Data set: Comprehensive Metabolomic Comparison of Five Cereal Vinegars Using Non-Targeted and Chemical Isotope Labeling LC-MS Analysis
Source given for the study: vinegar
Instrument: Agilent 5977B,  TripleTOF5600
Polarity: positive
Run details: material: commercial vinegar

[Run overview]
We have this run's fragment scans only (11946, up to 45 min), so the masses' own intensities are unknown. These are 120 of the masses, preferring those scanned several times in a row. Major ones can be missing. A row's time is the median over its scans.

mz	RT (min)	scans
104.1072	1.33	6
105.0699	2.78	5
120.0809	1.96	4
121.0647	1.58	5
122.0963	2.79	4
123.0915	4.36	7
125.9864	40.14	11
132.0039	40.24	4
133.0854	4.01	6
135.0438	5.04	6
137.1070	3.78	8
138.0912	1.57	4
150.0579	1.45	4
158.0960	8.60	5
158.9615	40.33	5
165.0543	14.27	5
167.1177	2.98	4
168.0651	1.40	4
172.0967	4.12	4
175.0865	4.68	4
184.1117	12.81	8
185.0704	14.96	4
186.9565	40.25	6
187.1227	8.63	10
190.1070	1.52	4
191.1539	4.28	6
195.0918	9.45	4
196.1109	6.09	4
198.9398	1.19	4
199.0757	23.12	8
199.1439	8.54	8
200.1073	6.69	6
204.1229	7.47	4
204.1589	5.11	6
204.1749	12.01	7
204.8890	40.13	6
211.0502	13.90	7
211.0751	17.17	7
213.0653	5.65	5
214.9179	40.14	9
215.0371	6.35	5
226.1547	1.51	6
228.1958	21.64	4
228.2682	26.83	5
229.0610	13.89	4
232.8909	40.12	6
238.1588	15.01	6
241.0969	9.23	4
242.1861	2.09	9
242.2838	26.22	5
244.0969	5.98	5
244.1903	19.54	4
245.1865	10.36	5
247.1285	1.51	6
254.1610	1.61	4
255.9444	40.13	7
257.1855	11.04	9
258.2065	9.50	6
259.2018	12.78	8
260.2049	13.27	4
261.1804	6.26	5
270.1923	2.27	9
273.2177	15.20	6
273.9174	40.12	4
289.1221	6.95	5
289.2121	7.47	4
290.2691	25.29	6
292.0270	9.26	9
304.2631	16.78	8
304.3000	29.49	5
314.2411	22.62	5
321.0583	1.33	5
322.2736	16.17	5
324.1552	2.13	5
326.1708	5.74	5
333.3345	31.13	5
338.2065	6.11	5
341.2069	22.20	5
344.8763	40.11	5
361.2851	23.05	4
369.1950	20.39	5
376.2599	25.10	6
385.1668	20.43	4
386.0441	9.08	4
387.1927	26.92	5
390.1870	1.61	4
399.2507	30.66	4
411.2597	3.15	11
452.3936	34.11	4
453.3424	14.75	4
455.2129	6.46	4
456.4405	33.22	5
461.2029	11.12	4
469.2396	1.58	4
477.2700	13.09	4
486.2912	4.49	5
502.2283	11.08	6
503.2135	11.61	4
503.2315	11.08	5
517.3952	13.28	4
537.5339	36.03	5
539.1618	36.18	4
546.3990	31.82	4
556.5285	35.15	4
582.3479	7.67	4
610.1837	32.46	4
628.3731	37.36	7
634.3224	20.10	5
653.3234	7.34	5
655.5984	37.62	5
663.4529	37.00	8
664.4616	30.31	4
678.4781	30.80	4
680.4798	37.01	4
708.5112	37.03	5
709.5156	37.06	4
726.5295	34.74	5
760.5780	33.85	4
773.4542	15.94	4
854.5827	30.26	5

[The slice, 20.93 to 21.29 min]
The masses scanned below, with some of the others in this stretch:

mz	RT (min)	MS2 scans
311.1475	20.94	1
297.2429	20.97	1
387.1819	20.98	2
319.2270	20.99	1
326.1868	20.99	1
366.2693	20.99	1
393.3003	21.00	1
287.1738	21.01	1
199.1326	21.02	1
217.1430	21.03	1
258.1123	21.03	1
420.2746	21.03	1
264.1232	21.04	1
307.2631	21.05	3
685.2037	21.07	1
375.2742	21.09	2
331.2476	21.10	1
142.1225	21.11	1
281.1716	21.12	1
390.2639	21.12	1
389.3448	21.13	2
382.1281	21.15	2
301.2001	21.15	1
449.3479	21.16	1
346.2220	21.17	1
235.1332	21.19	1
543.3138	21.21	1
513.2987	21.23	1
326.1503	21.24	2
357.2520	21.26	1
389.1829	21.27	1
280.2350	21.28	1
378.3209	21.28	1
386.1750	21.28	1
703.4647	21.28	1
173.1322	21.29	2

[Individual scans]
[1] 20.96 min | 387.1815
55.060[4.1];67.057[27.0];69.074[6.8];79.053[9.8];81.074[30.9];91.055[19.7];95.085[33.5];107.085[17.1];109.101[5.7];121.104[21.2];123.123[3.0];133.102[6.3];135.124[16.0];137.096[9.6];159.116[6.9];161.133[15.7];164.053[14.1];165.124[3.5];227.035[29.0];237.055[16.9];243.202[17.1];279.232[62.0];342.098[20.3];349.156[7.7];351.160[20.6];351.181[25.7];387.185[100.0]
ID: Low-mass fragments fit 161.133 C12H17+, 133.102 C10H13+, 109.101 C8H13+, 107.085 C8H11+, 91.055 C7H7+. Often a marker: 91.055 (benzyl or tropylium); isomers are possible. Formula: undetermined. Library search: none.

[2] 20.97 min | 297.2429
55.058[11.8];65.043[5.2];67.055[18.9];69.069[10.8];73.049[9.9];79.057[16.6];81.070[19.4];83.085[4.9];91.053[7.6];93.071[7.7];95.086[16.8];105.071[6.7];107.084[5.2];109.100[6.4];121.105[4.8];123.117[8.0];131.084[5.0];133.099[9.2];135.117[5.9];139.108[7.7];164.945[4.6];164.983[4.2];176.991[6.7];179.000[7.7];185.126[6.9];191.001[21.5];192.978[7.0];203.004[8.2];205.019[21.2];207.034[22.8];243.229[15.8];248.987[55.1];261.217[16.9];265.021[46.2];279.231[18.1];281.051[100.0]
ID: Best ion formula, uncertain: C18H33O3+. Much of the strong signal is not assigned to this ion.

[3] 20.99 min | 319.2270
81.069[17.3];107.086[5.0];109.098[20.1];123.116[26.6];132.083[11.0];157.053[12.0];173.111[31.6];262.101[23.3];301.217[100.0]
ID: Neutral losses: H2O to 301.217. Fragments: 301.217 C20H29O2+, 107.086 C8H11+. The ion is C20H31O3+.

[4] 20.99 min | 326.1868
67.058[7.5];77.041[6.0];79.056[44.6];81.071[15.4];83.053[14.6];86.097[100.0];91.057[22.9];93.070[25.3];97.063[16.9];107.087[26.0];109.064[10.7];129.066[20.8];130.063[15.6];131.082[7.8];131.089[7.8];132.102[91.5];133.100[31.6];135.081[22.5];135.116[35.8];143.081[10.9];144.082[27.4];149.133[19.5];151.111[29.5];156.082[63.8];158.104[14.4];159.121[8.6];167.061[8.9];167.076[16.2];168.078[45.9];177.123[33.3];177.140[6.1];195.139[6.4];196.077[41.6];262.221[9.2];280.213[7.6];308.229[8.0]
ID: Low-mass fragments fit 156.082 C11H10N+, 144.082 C10H10N+, 107.087 C8H11+, 93.070 C7H9+, 86.097 C5H12N+. Often a marker: 86.097 (leucine or isoleucine immonium); isomers are possible. Candidate ion formulas, none certain: C19H24N3O2+ 0.15. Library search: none.

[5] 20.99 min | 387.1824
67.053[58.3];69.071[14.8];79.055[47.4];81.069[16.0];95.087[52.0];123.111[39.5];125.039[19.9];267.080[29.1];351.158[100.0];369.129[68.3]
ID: Low-mass fragments fit 95.087 C7H11+, 79.055 C6H7+. Formula: undetermined. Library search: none.

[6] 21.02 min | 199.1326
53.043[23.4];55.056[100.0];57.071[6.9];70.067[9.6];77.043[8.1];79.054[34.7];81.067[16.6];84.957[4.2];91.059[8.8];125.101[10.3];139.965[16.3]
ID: The ion is C11H19O3+. Much of the strong signal is not assigned to this ion.

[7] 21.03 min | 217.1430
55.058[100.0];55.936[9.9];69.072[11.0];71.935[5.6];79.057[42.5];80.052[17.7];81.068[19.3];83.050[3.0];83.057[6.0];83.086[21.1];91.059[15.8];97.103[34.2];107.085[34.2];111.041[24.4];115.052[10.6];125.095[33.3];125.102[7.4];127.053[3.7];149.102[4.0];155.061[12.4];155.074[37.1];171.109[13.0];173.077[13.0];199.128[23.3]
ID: The ion is C11H21O4+. This scan alone may not settle the call. Much of the strong signal is not assigned to this ion.

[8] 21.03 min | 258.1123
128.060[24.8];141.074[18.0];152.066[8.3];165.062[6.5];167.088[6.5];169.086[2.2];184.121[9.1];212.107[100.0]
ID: Neutral losses: CH2O2 to 212.107. Best ion formula, uncertain: C15H16NO3+. (p = 0.79)

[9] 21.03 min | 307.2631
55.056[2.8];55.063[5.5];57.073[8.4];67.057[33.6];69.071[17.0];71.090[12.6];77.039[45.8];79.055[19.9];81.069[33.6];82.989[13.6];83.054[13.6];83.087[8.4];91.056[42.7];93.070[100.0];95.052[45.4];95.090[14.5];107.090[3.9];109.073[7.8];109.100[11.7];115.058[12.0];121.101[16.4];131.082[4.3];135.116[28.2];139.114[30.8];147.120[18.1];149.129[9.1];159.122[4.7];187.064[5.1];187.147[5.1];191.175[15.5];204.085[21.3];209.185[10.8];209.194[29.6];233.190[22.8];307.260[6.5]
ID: The ion is C20H35O2+.

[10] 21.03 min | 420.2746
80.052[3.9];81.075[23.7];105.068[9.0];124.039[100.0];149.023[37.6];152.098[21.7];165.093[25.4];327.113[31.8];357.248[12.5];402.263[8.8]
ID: Best ion formula, uncertain: C24H38NO5+. (p = 0.63)

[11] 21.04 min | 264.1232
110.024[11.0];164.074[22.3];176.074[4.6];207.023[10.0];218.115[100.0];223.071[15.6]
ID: Best ion formula, uncertain: C14H18NO4+.

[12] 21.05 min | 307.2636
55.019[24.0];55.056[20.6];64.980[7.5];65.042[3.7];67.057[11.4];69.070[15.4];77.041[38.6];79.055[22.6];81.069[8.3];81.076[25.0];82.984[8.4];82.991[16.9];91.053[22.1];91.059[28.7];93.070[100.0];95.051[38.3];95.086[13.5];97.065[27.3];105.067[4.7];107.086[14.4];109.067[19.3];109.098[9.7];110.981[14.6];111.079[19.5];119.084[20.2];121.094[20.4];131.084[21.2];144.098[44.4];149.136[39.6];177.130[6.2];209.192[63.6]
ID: Assigned ions: 209.192 C14H25O+, 97.065 C6H9O+, 93.070 C7H9+, 79.055 C6H7+, 69.070 C5H9+, 55.019 C3H3O+. Best ion formula, uncertain: C20H35O2+.

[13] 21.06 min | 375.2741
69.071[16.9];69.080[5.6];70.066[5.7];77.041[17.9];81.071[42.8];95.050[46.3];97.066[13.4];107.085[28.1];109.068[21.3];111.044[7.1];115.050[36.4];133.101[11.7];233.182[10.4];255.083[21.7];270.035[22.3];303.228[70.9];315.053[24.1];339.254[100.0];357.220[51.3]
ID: Neutral losses: 2 H2O to 339.254. Low-mass fragments fit 115.050 C4H7N2O2+, 97.066 C6H9O+, 95.050 C6H7O+, 81.071 C6H9+, 70.066 C4H8N+. Formula: undetermined. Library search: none.

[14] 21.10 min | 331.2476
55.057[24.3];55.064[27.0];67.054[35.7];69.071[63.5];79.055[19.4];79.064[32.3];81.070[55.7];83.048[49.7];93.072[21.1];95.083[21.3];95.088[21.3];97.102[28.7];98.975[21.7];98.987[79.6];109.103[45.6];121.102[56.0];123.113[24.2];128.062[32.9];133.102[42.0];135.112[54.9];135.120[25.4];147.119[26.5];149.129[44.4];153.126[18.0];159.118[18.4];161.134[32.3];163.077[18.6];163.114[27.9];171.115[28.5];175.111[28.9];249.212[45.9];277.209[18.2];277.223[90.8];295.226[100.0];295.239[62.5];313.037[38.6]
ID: Best ion formula, uncertain: C18H35O5+. Much of the strong signal is not assigned to this ion.

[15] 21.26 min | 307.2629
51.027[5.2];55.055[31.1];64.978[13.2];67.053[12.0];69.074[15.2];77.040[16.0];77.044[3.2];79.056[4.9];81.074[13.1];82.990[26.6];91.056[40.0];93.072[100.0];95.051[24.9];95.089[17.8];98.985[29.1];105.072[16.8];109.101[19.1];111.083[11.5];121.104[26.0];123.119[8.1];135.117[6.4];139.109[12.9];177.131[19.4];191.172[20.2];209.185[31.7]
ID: Fragment formulas: 135.117 C10H15+, 109.101 C8H13+, 79.056 C6H7+, 77.040 C6H5+, 55.055 C4H7+. Ion C20H35O2+, likely [M+H]+ of C20H34O2; structure open. Much of the strong signal is not assigned to this ion.

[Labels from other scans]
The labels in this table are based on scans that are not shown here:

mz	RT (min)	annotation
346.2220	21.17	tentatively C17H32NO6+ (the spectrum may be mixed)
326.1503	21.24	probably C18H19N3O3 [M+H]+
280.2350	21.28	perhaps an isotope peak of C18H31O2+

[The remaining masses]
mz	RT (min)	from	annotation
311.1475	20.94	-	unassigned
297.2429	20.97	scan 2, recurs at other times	tentatively C18H33O3+ (the spectrum may be mixed) (perhaps background, or a peak's tail)
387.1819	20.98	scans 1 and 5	unassigned
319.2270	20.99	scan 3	probably C20H31O3+
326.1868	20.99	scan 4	unassigned
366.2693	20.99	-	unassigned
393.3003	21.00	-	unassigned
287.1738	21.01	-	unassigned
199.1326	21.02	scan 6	probably C11H19O3+ (the spectrum may be mixed)
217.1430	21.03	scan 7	probably C11H21O4+ (the spectrum may be mixed)
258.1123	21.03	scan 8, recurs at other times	tentatively C15H16NO3+ (perhaps background, or a peak's tail)
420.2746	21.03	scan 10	tentatively C24H38NO5+
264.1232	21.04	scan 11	tentatively C14H18NO4+
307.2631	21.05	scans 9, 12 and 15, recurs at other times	probably C20H34O2 [M+H]+ (the spectrum may be mixed) (perhaps background, or a peak's tail)
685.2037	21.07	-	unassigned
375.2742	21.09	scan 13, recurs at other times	unassigned (perhaps background, or a peak's tail)
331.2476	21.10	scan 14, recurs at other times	tentatively C18H35O5+ (the spectrum may be mixed) (perhaps background, or a peak's tail)
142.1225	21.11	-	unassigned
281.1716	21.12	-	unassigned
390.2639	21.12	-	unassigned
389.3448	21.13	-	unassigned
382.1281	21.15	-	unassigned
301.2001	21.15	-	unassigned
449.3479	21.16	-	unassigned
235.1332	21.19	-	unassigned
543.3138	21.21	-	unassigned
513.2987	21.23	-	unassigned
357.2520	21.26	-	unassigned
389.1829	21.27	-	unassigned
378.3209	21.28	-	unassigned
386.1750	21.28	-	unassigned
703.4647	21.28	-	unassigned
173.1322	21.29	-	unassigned